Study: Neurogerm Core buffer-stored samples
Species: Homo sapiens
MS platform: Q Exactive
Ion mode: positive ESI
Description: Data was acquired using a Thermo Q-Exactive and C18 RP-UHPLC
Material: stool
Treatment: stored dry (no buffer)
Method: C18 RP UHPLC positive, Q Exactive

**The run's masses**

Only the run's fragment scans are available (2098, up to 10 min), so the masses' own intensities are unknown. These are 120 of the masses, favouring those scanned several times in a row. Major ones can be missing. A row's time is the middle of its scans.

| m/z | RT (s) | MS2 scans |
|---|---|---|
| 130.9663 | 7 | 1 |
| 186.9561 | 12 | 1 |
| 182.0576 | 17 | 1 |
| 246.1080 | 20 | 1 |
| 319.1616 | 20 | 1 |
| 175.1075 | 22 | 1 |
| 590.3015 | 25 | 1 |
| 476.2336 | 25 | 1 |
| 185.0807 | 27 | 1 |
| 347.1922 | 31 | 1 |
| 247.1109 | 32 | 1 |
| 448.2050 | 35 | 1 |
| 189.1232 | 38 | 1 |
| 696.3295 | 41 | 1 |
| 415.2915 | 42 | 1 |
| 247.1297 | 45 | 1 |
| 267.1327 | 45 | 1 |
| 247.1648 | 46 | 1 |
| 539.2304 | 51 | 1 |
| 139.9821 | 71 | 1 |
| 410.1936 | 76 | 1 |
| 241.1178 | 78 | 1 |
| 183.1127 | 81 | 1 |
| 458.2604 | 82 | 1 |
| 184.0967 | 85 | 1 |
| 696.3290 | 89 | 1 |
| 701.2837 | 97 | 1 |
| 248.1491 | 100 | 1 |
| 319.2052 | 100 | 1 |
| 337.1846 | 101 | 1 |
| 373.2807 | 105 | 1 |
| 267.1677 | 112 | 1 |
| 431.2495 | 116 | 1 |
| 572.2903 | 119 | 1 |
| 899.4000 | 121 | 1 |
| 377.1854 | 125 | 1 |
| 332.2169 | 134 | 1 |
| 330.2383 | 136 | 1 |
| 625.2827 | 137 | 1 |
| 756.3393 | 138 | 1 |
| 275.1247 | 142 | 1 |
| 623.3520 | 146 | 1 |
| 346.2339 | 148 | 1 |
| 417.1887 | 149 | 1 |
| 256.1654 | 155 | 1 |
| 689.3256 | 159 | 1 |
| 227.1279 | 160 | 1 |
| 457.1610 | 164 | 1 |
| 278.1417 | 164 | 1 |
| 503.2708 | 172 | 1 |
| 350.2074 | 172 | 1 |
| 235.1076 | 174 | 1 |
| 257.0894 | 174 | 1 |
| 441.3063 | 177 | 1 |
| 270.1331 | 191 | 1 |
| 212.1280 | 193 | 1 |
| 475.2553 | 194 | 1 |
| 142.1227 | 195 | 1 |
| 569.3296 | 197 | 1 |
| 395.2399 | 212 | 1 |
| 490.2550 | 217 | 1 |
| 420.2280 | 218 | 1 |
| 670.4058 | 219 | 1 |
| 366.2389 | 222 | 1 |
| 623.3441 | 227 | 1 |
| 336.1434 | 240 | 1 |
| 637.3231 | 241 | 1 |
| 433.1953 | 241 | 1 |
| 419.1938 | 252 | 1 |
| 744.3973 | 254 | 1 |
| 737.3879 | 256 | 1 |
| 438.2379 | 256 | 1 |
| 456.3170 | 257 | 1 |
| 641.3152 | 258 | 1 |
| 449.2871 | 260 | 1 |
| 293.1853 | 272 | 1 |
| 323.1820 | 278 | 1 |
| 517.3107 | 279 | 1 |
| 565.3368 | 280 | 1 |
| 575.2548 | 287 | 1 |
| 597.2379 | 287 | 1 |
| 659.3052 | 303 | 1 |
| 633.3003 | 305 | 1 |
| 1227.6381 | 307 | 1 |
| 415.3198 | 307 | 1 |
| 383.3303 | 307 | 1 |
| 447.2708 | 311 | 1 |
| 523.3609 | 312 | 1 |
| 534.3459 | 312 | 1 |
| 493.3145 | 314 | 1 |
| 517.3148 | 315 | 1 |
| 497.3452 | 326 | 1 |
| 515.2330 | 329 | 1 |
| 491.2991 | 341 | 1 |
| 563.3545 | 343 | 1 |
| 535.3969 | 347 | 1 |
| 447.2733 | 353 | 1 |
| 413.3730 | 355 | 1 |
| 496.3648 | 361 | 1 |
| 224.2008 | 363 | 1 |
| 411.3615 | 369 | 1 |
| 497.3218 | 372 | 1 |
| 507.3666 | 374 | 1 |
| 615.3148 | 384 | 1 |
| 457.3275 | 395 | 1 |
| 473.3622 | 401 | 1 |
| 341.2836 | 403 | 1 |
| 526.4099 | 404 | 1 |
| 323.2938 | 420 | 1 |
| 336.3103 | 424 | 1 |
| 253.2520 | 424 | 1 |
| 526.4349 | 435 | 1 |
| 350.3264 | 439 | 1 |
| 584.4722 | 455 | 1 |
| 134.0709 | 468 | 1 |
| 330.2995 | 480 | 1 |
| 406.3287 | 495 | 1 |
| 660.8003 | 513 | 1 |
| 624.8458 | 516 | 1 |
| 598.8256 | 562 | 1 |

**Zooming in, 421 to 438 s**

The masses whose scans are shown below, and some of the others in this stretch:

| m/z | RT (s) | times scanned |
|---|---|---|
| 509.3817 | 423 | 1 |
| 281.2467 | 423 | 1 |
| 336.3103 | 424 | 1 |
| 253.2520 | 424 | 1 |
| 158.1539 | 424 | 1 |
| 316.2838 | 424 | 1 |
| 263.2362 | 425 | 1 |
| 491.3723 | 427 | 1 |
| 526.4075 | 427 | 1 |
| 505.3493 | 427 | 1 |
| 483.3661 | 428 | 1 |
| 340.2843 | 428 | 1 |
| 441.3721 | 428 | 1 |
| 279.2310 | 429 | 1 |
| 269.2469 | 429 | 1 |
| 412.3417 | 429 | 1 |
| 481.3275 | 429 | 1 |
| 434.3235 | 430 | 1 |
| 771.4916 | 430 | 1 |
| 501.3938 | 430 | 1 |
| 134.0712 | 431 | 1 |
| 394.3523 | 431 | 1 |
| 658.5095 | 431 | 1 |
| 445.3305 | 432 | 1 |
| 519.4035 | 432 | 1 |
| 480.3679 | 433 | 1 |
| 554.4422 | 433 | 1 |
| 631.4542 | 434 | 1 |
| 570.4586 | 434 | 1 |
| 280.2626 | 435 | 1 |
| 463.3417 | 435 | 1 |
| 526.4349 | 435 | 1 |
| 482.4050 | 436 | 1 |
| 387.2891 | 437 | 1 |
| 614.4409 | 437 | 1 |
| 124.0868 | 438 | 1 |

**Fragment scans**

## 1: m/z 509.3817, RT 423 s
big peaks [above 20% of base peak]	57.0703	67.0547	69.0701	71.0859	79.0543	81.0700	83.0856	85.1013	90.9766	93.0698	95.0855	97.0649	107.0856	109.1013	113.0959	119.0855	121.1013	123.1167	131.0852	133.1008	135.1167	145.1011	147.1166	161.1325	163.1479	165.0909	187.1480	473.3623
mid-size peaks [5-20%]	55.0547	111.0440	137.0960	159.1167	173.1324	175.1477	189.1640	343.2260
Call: Ion formula C30H53O6+; adduct and structure open. (p = 0.99).
Assigned peaks:
  m/z 55.0547 C4H7+
  m/z 57.0703 C4H9+
  m/z 67.0547 C5H7+
  m/z 69.0701 C5H9+
  m/z 71.0859 C5H11+
  m/z 79.0543 C6H7+
  m/z 81.0700 C6H9+
  m/z 83.0856 C6H11+
  m/z 85.1013 C6H13+
  m/z 93.0698 C7H9+
  m/z 95.0855 C7H11+
  m/z 97.0649 C6H9O+
  m/z 107.0856 C8H11+
  m/z 109.1013 C8H13+
  m/z 111.0440 C6H7O2+
  m/z 113.0959 C7H13O+
  m/z 119.0855 C9H11+
  m/z 121.1013 C9H13+
  m/z 123.1167 C9H15+
  m/z 131.0852 C10H11+
  m/z 133.1008 C10H13+
  m/z 135.1167 C10H15+
  m/z 137.0960 C9H13O+
  m/z 145.1011 C11H13+
  m/z 147.1166 C11H15+
  m/z 159.1167 C12H15+
  m/z 161.1325 C12H17+
  m/z 163.1479 C12H19+
  m/z 165.0909 C10H13O2+
  m/z 173.1324 C13H17+
  m/z 175.1477 C13H19+
  m/z 187.1480 C14H19+
  m/z 189.1640 C14H21+
  m/z 473.3623 C30H49O4+ (2 H2O lost)

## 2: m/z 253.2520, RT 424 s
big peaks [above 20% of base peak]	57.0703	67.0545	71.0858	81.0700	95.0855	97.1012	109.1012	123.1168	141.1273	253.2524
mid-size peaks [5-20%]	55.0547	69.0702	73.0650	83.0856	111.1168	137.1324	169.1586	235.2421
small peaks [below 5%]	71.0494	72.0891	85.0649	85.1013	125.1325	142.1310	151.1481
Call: Ion formula C17H33O+; adduct and structure open. (p = 1.00). Class: Fatty Acyls.
Assigned peaks:
  m/z 55.0547 C4H7+
  m/z 57.0703 C4H9+
  m/z 67.0545 C5H7+
  m/z 69.0702 C5H9+
  m/z 71.0858 C5H11+
  m/z 73.0650 C4H9O+
  m/z 81.0700 C6H9+
  m/z 83.0856 C6H11+
  m/z 95.0855 C7H11+
  m/z 97.1012 C7H13+
  m/z 109.1012 C8H13+
  m/z 111.1168 C8H15+
  m/z 123.1168 C9H15+
  m/z 137.1324 C10H17+
  m/z 141.1273 C9H17O+
  m/z 169.1586 C11H21O+ (C6H12 lost)
  m/z 235.2421 C17H31+ (H2O lost)
  m/z 253.2524 C17H33O+ precursor

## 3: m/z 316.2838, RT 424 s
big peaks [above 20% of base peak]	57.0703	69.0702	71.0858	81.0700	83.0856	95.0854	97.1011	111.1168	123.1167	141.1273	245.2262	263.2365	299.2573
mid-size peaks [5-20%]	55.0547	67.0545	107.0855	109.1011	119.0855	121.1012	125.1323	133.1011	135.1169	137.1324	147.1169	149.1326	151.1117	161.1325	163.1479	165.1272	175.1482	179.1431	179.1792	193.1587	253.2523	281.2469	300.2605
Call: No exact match. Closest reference: Neodihydroprotolichesterinic acid, CC1C(=O)OC(CCCCCCCCCC(C)(C)C)C1C(=O)O ([M+NH4]+ 344.2795), shifted by -27.9949 (-CO). That gives C18H34O3 ([M+NH4]+). The link is tentative.
Assigned peaks:
  m/z 55.0547 C4H7+
  m/z 57.0703 C4H9+
  m/z 67.0545 C5H7+
  m/z 69.0702 C5H9+
  m/z 71.0858 C5H11+
  m/z 81.0700 C6H9+
  m/z 83.0856 C6H11+
  m/z 95.0854 C7H11+
  m/z 97.1011 C7H13+
  m/z 107.0855 C8H11+
  m/z 109.1011 C8H13+
  m/z 111.1168 C8H15+
  m/z 119.0855 C9H11+
  m/z 121.1012 C9H13+
  m/z 123.1167 C9H15+
  m/z 133.1011 C10H13+
  m/z 135.1169 C10H15+
  m/z 137.1324 C10H17+
  m/z 147.1169 C11H15+
  m/z 149.1326 C11H17+
  m/z 151.1117 C10H15O+
  m/z 161.1325 C12H17+
  m/z 163.1479 C12H19+
  m/z 245.2262 C18H29+
  m/z 253.2523 C17H33O+ (CH5NO2 lost)
  m/z 263.2365 C18H31O+ (2 H2O + NH3 lost)
  m/z 281.2469 C18H33O2+ (H2O + NH3 lost)
  m/z 299.2573 C18H35O3+ (NH3 lost)

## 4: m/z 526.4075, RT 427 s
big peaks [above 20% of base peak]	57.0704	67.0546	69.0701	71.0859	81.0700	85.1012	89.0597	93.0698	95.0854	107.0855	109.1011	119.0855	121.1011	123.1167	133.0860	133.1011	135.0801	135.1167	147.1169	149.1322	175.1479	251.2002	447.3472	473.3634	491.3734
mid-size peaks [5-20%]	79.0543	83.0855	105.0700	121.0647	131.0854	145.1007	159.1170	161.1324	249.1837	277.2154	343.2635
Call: Likely formula C30H52O6 ([M+NH4]+, ion C30H56NO6+). (p = 0.93).
Assigned peaks:
  m/z 57.0704 C4H9+
  m/z 67.0546 C5H7+
  m/z 69.0701 C5H9+
  m/z 71.0859 C5H11+
  m/z 79.0543 C6H7+
  m/z 81.0700 C6H9+
  m/z 83.0855 C6H11+
  m/z 85.1012 C6H13+
  m/z 93.0698 C7H9+
  m/z 95.0854 C7H11+
  m/z 105.0700 C8H9+
  m/z 107.0855 C8H11+
  m/z 109.1011 C8H13+
  m/z 119.0855 C9H11+
  m/z 121.0647 C8H9O+
  m/z 121.1011 C9H13+
  m/z 123.1167 C9H15+
  m/z 131.0854 C10H11+
  m/z 133.1011 C10H13+
  m/z 135.0801 C9H11O+
  m/z 135.1167 C10H15+
  m/z 145.1007 C11H13+
  m/z 147.1169 C11H15+
  m/z 149.1322 C11H17+
  m/z 159.1170 C12H15+
  m/z 161.1324 C12H17+
  m/z 175.1479 C13H19+
  m/z 249.1837 C16H25O2+
  m/z 251.2002 C16H27O2+
  m/z 277.2154 C18H29O2+
  m/z 447.3472 C28H47O4+
  m/z 473.3634 C30H49O4+ (2 H2O + NH3 lost)
  m/z 491.3734 C30H51O5+ (H2O + NH3 lost)

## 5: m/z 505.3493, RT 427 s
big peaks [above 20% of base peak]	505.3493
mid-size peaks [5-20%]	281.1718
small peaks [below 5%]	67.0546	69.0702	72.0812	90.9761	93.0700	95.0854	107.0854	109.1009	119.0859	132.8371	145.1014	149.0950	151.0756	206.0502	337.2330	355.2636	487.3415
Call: Likely formula C28H50O6 ([M+Na]+, ion C28H50NaO6+). (p = 0.80).
Assigned peaks:
  m/z 67.0546 C5H7+
  m/z 69.0702 C5H9+
  m/z 93.0700 C7H9+
  m/z 95.0854 C7H11+
  m/z 107.0854 C8H11+
  m/z 109.1009 C8H13+
  m/z 119.0859 C9H11+
  m/z 145.1014 C11H13+
  m/z 151.0756 C9H11O2+
  m/z 281.1718 C14H26NaO4+
  m/z 337.2330 C18H34NaO4+
  m/z 487.3415 C28H48NaO5+ (H2O lost)
  m/z 505.3493 C28H50NaO6+ precursor

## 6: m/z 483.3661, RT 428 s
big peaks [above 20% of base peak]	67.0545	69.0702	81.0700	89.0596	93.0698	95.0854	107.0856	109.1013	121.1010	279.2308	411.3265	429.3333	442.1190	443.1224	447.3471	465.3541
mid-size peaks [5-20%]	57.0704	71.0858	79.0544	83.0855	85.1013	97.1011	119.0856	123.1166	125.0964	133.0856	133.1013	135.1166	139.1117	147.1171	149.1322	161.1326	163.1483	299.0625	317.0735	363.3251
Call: Elutes with scan 5, and the two masses fit one molecule, C28H50O6, as [M+Na]+ there and [M+H]+ here. The ion is then C28H51O6+.
Assigned peaks:
  m/z 57.0704 C4H9+
  m/z 67.0545 C5H7+
  m/z 69.0702 C5H9+
  m/z 71.0858 C5H11+
  m/z 79.0544 C6H7+
  m/z 81.0700 C6H9+
  m/z 83.0855 C6H11+
  m/z 85.1013 C6H13+
  m/z 93.0698 C7H9+
  m/z 95.0854 C7H11+
  m/z 97.1011 C7H13+
  m/z 107.0856 C8H11+
  m/z 109.1013 C8H13+
  m/z 119.0856 C9H11+
  m/z 121.1010 C9H13+
  m/z 123.1166 C9H15+
  m/z 125.0964 C8H13O+
  m/z 133.1013 C10H13+
  m/z 135.1166 C10H15+
  m/z 139.1117 C9H15O+
  m/z 147.1171 C11H15+
  m/z 149.1322 C11H17+
  m/z 161.1326 C12H17+
  m/z 163.1483 C12H19+
  m/z 279.2308 C18H31O2+
  m/z 363.3251 C24H43O2+
  m/z 411.3265 C28H43O2+
  m/z 447.3471 C28H47O4+ (2 H2O lost)

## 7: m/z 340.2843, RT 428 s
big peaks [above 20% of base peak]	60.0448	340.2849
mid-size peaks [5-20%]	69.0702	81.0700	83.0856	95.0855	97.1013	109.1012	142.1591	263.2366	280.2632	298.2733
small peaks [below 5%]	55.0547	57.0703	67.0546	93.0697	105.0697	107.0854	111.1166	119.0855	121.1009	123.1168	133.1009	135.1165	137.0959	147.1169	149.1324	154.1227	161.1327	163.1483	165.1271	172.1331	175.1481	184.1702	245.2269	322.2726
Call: Likely formula C20H37NO3 ([M+H]+, ion C20H38NO3+). (p = 0.80). Class: Fatty Acyls.
Assigned peaks:
  m/z 55.0547 C4H7+
  m/z 57.0703 C4H9+
  m/z 60.0448 C2H6NO+
  m/z 67.0546 C5H7+
  m/z 69.0702 C5H9+
  m/z 81.0700 C6H9+
  m/z 83.0856 C6H11+
  m/z 93.0697 C7H9+
  m/z 95.0855 C7H11+
  m/z 97.1013 C7H13+
  m/z 105.0697 C8H9+
  m/z 107.0854 C8H11+
  m/z 109.1012 C8H13+
  m/z 111.1166 C8H15+
  m/z 119.0855 C9H11+
  m/z 121.1009 C9H13+
  m/z 123.1168 C9H15+
  m/z 133.1009 C10H13+
  m/z 135.1165 C10H15+
  m/z 137.0959 C9H13O+
  m/z 142.1591 C9H20N+
  m/z 147.1169 C11H15+
  m/z 149.1324 C11H17+
  m/z 154.1227 C9H16NO+
  m/z 161.1327 C12H17+
  m/z 172.1331 C9H18NO2+
  m/z 175.1481 C13H19+
  m/z 245.2269 C18H29+
  m/z 263.2366 C18H31O+ (C2H7NO2 lost)
  m/z 280.2632 C18H34NO+ (C2H4O2 lost)
  m/z 298.2733 C18H36NO2+ (C2H2O lost)
  m/z 322.2726 C20H36NO2+ (H2O lost)
  m/z 340.2849 C20H38NO3+ precursor

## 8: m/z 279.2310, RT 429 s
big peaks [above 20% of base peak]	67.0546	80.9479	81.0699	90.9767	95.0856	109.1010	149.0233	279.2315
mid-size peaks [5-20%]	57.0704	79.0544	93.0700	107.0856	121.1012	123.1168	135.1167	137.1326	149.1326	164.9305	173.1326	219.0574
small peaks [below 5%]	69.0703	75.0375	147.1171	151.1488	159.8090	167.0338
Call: Ion formula C18H31O2+; adduct and structure open. (p = 1.00). Class: Fatty Acyls.
Assigned peaks:
  m/z 57.0704 C4H9+
  m/z 67.0546 C5H7+
  m/z 69.0703 C5H9+
  m/z 79.0544 C6H7+
  m/z 81.0699 C6H9+
  m/z 93.0700 C7H9+
  m/z 95.0856 C7H11+
  m/z 107.0856 C8H11+
  m/z 109.1010 C8H13+
  m/z 121.1012 C9H13+
  m/z 123.1168 C9H15+
  m/z 135.1167 C10H15+
  m/z 137.1326 C10H17+
  m/z 147.1171 C11H15+
  m/z 149.1326 C11H17+
  m/z 151.1488 C11H19+
  m/z 279.2315 C18H31O2+ precursor

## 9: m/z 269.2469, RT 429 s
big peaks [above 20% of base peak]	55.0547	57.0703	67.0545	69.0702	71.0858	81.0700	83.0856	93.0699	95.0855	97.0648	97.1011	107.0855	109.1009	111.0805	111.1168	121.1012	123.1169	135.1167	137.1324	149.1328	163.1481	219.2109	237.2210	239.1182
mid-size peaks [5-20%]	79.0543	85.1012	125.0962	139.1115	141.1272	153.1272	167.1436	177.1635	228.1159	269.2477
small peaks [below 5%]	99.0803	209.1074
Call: Ion formula C17H33O2+; adduct and structure open. (p = 1.00). Class: Fatty Acyls.
Assigned peaks:
  m/z 55.0547 C4H7+
  m/z 57.0703 C4H9+
  m/z 67.0545 C5H7+
  m/z 69.0702 C5H9+
  m/z 71.0858 C5H11+
  m/z 79.0543 C6H7+
  m/z 81.0700 C6H9+
  m/z 83.0856 C6H11+
  m/z 85.1012 C6H13+
  m/z 93.0699 C7H9+
  m/z 95.0855 C7H11+
  m/z 97.0648 C6H9O+
  m/z 97.1011 C7H13+
  m/z 99.0803 C6H11O+
  m/z 107.0855 C8H11+
  m/z 109.1009 C8H13+
  m/z 111.0805 C7H11O+
  m/z 111.1168 C8H15+
  m/z 121.1012 C9H13+
  m/z 123.1169 C9H15+
  m/z 125.0962 C8H13O+
  m/z 135.1167 C10H15+
  m/z 137.1324 C10H17+
  m/z 139.1115 C9H15O+
  m/z 141.1272 C9H17O+
  m/z 153.1272 C10H17O+
  m/z 167.1436 C11H19O+
  m/z 219.2109 C16H27+
  m/z 237.2210 C16H29O+ (CH4O lost)
  m/z 269.2477 C17H33O2+ precursor
Chance of each structure for C17H34O3 [M+H-H2O]+:
  methyl 7-hydroxyhexadecanoate, CCCCCCCCCC(O)CCCCCC(=O)OC 0.07
  methyl 10-hydroxyhexadecanoate, CCCCCCC(O)CCCCCCCCC(=O)OC 0.07
  methyl 8-hydroxyhexadecanoate, CCCCCCCCC(O)CCCCCCC(=O)OC 0.06
  methyl 6-hydroxyhexadecanoate, CCCCCCCCCCC(O)CCCCC(=O)OC 0.05
  methyl 9-hydroxyhexadecanoate, CCCCCCCC(O)CCCCCCCC(=O)OC 0.03
  other 0.72

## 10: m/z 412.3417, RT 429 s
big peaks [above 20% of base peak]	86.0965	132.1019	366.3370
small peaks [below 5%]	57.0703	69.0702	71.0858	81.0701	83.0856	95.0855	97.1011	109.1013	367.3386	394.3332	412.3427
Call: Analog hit: FA 19:1 amide of leucine | [M+H]+ | delta +1.9793 | +O -CH2. Likely C24H45NO4, observed as [M+H]+.
Assigned peaks:
  m/z 57.0703 C4H9+
  m/z 69.0702 C5H9+
  m/z 71.0858 C5H11+
  m/z 81.0701 C6H9+
  m/z 83.0856 C6H11+
  m/z 86.0965 C5H12N+
  m/z 95.0855 C7H11+
  m/z 97.1011 C7H13+
  m/z 109.1013 C8H13+
  m/z 132.1019 C6H14NO2+
  m/z 366.3370 C23H44NO2+ (CH2O2 lost)
  m/z 394.3332 C24H44NO3+ (H2O lost)
  m/z 412.3427 C24H46NO4+ precursor

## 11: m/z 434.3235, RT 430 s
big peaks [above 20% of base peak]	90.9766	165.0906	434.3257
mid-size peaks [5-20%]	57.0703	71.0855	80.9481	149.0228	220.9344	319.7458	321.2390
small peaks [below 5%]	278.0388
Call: Comes out with scan 10, and together they fit one molecule, C24H45NO4, as [M+H]+ there and [M+Na]+ here. So this ion is probably C24H45NNaO4+.

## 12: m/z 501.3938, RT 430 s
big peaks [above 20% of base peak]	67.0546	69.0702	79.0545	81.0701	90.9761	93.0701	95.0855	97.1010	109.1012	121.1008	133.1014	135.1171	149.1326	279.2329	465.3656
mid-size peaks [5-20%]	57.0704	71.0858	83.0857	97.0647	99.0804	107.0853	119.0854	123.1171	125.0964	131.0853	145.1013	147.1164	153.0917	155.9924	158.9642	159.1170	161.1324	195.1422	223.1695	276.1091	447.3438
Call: Ion formula C32H53O4+; adduct and structure open. (p = 0.97).
Assigned peaks:
  m/z 57.0704 C4H9+
  m/z 67.0546 C5H7+
  m/z 69.0702 C5H9+
  m/z 71.0858 C5H11+
  m/z 79.0545 C6H7+
  m/z 81.0701 C6H9+
  m/z 83.0857 C6H11+
  m/z 93.0701 C7H9+
  m/z 95.0855 C7H11+
  m/z 97.0647 C6H9O+
  m/z 97.1010 C7H13+
  m/z 99.0804 C6H11O+
  m/z 107.0853 C8H11+
  m/z 109.1012 C8H13+
  m/z 119.0854 C9H11+
  m/z 121.1008 C9H13+
  m/z 123.1171 C9H15+
  m/z 125.0964 C8H13O+
  m/z 131.0853 C10H11+
  m/z 133.1014 C10H13+
  m/z 135.1171 C10H15+
  m/z 145.1013 C11H13+
  m/z 147.1164 C11H15+
  m/z 149.1326 C11H17+
  m/z 153.0917 C9H13O2+
  m/z 159.1170 C12H15+
  m/z 161.1324 C12H17+
  m/z 223.1695 C14H23O2+
  m/z 279.2329 C18H31O2+

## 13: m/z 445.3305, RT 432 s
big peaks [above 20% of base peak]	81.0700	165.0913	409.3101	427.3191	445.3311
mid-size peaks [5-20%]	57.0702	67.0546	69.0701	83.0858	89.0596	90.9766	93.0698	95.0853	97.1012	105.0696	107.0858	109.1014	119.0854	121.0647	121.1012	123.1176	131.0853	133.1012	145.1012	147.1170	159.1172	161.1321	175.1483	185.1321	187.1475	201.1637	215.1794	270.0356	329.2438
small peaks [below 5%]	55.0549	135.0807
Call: Ion formula C28H45O4+; adduct and structure open. (p = 0.91).
Assigned peaks:
  m/z 55.0549 C4H7+
  m/z 57.0702 C4H9+
  m/z 67.0546 C5H7+
  m/z 69.0701 C5H9+
  m/z 81.0700 C6H9+
  m/z 83.0858 C6H11+
  m/z 93.0698 C7H9+
  m/z 95.0853 C7H11+
  m/z 97.1012 C7H13+
  m/z 105.0696 C8H9+
  m/z 107.0858 C8H11+
  m/z 109.1014 C8H13+
  m/z 119.0854 C9H11+
  m/z 121.0647 C8H9O+
  m/z 121.1012 C9H13+
  m/z 123.1176 C9H15+
  m/z 131.0853 C10H11+
  m/z 133.1012 C10H13+
  m/z 135.0807 C9H11O+
  m/z 145.1012 C11H13+
  m/z 147.1170 C11H15+
  m/z 159.1172 C12H15+
  m/z 161.1321 C12H17+
  m/z 165.0913 C10H13O2+
  m/z 175.1483 C13H19+
  m/z 185.1321 C14H17+
  m/z 187.1475 C14H19+
  m/z 201.1637 C15H21+
  m/z 215.1794 C16H23+
  m/z 409.3101 C28H41O2+ (2 H2O lost)
  m/z 427.3191 C28H43O3+ (H2O lost)
  m/z 445.3311 C28H45O4+ precursor

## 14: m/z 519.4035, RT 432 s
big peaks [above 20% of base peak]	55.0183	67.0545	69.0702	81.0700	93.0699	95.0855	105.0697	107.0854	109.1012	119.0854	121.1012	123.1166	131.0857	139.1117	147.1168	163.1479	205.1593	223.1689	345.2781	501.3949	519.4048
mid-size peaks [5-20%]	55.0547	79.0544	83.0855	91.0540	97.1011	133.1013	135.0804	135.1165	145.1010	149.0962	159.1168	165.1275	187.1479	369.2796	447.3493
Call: Best ion formula, uncertain: C32H55O5+. (p = 0.74).
Assigned peaks:
  m/z 55.0183 C3H3O+
  m/z 55.0547 C4H7+
  m/z 67.0545 C5H7+
  m/z 69.0702 C5H9+
  m/z 79.0544 C6H7+
  m/z 81.0700 C6H9+
  m/z 83.0855 C6H11+
  m/z 91.0540 C7H7+
  m/z 93.0699 C7H9+
  m/z 95.0855 C7H11+
  m/z 97.1011 C7H13+
  m/z 105.0697 C8H9+
  m/z 107.0854 C8H11+
  m/z 109.1012 C8H13+
  m/z 119.0854 C9H11+
  m/z 121.1012 C9H13+
  m/z 123.1166 C9H15+
  m/z 131.0857 C10H11+
  m/z 133.1013 C10H13+
  m/z 135.0804 C9H11O+
  m/z 135.1165 C10H15+
  m/z 139.1117 C9H15O+
  m/z 145.1010 C11H13+
  m/z 147.1168 C11H15+
  m/z 149.0962 C10H13O+
  m/z 159.1168 C12H15+
  m/z 163.1479 C12H19+
  m/z 165.1275 C11H17O+
  m/z 187.1479 C14H19+
  m/z 205.1593 C14H21O+
  m/z 223.1689 C14H23O2+
  m/z 345.2781 C23H37O2+
  m/z 447.3493 C28H47O4+ (C4H8O lost)
  m/z 501.3949 C32H53O4+ (H2O lost)
  m/z 519.4048 C32H55O5+ precursor

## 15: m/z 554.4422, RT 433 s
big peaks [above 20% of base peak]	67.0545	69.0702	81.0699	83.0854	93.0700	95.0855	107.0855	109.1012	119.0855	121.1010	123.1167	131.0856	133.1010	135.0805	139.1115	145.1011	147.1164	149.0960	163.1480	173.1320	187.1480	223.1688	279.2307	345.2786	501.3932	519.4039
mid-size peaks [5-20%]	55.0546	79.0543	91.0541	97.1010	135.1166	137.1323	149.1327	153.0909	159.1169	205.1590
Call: Best ion formula, uncertain: C32H60NO6+. This scan alone may not settle the call. (p = 0.71).
Assigned peaks:
  m/z 55.0546 C4H7+
  m/z 67.0545 C5H7+
  m/z 69.0702 C5H9+
  m/z 79.0543 C6H7+
  m/z 81.0699 C6H9+
  m/z 83.0854 C6H11+
  m/z 91.0541 C7H7+
  m/z 93.0700 C7H9+
  m/z 95.0855 C7H11+
  m/z 97.1010 C7H13+
  m/z 107.0855 C8H11+
  m/z 109.1012 C8H13+
  m/z 119.0855 C9H11+
  m/z 121.1010 C9H13+
  m/z 123.1167 C9H15+
  m/z 131.0856 C10H11+
  m/z 133.1010 C10H13+
  m/z 135.0805 C9H11O+
  m/z 135.1166 C10H15+
  m/z 137.1323 C10H17+
  m/z 139.1115 C9H15O+
  m/z 145.1011 C11H13+
  m/z 147.1164 C11H15+
  m/z 149.0960 C10H13O+
  m/z 149.1327 C11H17+
  m/z 153.0909 C9H13O2+
  m/z 159.1169 C12H15+
  m/z 163.1480 C12H19+
  m/z 173.1320 C13H17+
  m/z 187.1480 C14H19+
  m/z 205.1590 C14H21O+
  m/z 223.1688 C14H23O2+
  m/z 279.2307 C18H31O2+
  m/z 501.3932 C32H53O4+ (2 H2O + NH3 lost)
  m/z 519.4039 C32H55O5+ (H2O + NH3 lost)

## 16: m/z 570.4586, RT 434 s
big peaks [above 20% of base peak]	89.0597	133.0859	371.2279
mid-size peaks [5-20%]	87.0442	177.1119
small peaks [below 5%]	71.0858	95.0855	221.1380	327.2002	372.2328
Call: Likely formula C29H60O9 ([M+NH4]+, ion C29H64NO9+). (p = 0.96).
Assigned peaks:
  m/z 87.0442 C4H7O2+
  m/z 89.0597 C4H9O2+
  m/z 133.0859 C6H13O3+
  m/z 177.1119 C8H17O4+
  m/z 371.2279 C16H35O9+
Chance of each structure for C29H60O9 [M+NH4]+:
  CCCCCCCCCCCC(C)OCCOCCOCCOCCOCCOCCOCCOCCO 0.26
  CCCCCCCCCCCCCOCCOCCOCCOCCOCCOCCOCCOCCO 0.14
  CCCCCCCCCCC(CC)OCCOCCOCCOCCOCCOCCOCCOCCO (in silico) 0.04
  CCCCCCC(CCCCCC)OCCOCCOCCOCCOCCOCCOCCOCCO (in silico) 0.03
  other 0.53

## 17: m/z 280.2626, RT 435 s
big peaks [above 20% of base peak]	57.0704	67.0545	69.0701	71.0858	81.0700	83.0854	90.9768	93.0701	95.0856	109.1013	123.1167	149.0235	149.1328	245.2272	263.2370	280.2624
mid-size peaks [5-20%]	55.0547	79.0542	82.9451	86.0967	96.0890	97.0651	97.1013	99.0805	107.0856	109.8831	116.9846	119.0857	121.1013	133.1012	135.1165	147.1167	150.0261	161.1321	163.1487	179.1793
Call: Ion formula C18H34NO+; adduct and structure open. (p = 1.00). Class: Fatty Acyls.
Assigned peaks:
  m/z 55.0547 C4H7+
  m/z 57.0704 C4H9+
  m/z 67.0545 C5H7+
  m/z 69.0701 C5H9+
  m/z 71.0858 C5H11+
  m/z 79.0542 C6H7+
  m/z 81.0700 C6H9+
  m/z 83.0854 C6H11+
  m/z 86.0967 C5H12N+
  m/z 93.0701 C7H9+
  m/z 95.0856 C7H11+
  m/z 97.0651 C6H9O+
  m/z 97.1013 C7H13+
  m/z 99.0805 C6H11O+
  m/z 107.0856 C8H11+
  m/z 109.1013 C8H13+
  m/z 119.0857 C9H11+
  m/z 121.1013 C9H13+
  m/z 123.1167 C9H15+
  m/z 133.1012 C10H13+
  m/z 135.1165 C10H15+
  m/z 147.1167 C11H15+
  m/z 149.1328 C11H17+
  m/z 163.1487 C12H19+
  m/z 179.1793 C13H23+
  m/z 245.2272 C18H29+ (H2O + NH3 lost)
  m/z 263.2370 C18H31O+ (NH3 lost)
  m/z 280.2624 C18H34NO+ precursor

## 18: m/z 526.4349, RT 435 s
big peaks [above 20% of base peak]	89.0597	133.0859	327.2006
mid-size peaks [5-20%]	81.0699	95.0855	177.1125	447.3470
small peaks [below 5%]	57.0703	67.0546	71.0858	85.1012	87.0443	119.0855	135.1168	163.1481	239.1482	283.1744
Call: Likely formula C27H56O8 ([M+NH4]+, ion C27H60NO8+). (p = 0.97). Class: Organooxygen compounds.
Assigned peaks:
  m/z 71.0858 C5H11+
  m/z 81.0699 C6H9+
  m/z 87.0443 C4H7O2+
  m/z 95.0855 C7H11+
  m/z 283.1744 C12H27O7+
  m/z 327.2006 C14H31O8+
Chance of each structure for C27H56O8 [M+NH4]+:
  CCCCCCCCCCCCCOCCOCCOCCOCCOCCOCCOCCO 0.19
  CCCCCCCCCCCC(C)OCCOCCOCCOCCOCCOCCOCCO (in silico) 0.10
  other 0.71

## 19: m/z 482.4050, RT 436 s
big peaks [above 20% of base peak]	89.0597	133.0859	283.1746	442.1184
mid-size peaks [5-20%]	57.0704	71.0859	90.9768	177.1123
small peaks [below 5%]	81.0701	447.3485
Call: Likely formula C25H52O7 ([M+NH4]+, ion C25H56NO7+). (p = 0.90). Class: Organooxygen compounds.
Assigned peaks:
  m/z 57.0704 C4H9+
  m/z 71.0859 C5H11+
  m/z 81.0701 C6H9+
  m/z 283.1746 C12H27O7+
Chance of each structure for C25H52O7 [M+NH4]+:
  CCCCCCCCCCCCCOCCOCCOCCOCCOCCOCCO 0.28
  CCCCCCCCCCCC(C)OCCOCCOCCOCCOCCOCCO (in silico) 0.06
  other 0.66

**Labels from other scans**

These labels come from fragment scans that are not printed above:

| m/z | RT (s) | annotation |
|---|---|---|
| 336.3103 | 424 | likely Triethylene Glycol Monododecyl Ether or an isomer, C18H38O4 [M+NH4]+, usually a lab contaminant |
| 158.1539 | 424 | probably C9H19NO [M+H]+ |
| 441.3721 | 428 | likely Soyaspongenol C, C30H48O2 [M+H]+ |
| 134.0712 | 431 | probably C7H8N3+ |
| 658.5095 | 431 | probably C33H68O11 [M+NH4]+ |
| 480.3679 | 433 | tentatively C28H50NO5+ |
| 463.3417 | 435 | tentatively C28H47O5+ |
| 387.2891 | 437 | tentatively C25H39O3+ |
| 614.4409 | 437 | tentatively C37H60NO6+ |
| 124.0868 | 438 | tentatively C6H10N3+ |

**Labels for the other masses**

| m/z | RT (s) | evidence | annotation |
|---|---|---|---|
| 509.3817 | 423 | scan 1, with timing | probably [M+H]+ of the molecule that gives 526.4075 (C30H52O6) |
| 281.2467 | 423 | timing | probably [M+H-H2O]+ of the molecule that gives 316.2838 (C18H34O3) |
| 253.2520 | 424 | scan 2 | C17H33O+ |
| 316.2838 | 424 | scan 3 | probably C18H34O3 [M+NH4]+ |
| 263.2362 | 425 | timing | probably [M+H-2H2O]+ of the molecule that gives 316.2838 (C18H34O3) |
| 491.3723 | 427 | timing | probably [M+H-H2O]+ of the molecule that gives 526.4075 (C30H52O6) |
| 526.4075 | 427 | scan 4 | probably C30H52O6 [M+NH4]+ |
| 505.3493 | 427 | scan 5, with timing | probably [M+Na]+ of the molecule that gives 483.3661 (C28H50O6) |
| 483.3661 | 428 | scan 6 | probably C28H50O6 [M+H]+ |
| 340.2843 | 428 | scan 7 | probably C20H37NO3 [M+H]+ |
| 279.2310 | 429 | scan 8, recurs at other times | C18H31O2+ (perhaps background, or a peak's tail) |
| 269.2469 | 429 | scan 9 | C17H33O2+ |
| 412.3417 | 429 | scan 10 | probably C24H45NO4 [M+H]+ |
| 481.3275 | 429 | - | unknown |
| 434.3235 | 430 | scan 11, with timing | probably [M+Na]+ of the molecule that gives 412.3417 (C24H45NO4) |
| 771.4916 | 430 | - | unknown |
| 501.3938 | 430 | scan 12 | C32H53O4+ |
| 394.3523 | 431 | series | likely a PEG-type polymer or detergent, in a series with steps of C2H4O |
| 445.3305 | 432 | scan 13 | C28H45O4+ |
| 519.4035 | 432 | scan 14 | tentatively C32H55O5+ |
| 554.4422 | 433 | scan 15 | tentatively C32H60NO6+ |
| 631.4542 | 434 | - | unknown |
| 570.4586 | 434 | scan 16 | probably C29H60O9 [M+NH4]+, in a PEG-type series, so probably a contaminant |
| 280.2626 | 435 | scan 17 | C18H34NO+ |
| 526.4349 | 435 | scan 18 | probably C27H56O8 [M+NH4]+, in a PEG-type series, so probably a contaminant |
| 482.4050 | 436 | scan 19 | probably C25H52O7 [M+NH4]+, in a PEG-type series, so probably a contaminant |

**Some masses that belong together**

- At 424 s, 3 masses probably come from one molecule, C18H34O3: 316.2838 [M+NH4]+, 281.2467 [M+H-H2O]+ and 263.2362 [M+H-2H2O]+.
- At 427 s, 3 masses probably come from one molecule, C30H52O6: 526.4075 [M+NH4]+, 509.3817 [M+H]+ and 491.3723 [M+H-H2O]+.
- At 428 s, 2 masses probably come from one molecule, C28H50O6: 483.3661 [M+H]+ and 505.3493 [M+Na]+.
- At 429 s, 2 masses probably come from one molecule, C24H45NO4: 412.3417 [M+H]+ and 434.3235 [M+Na]+.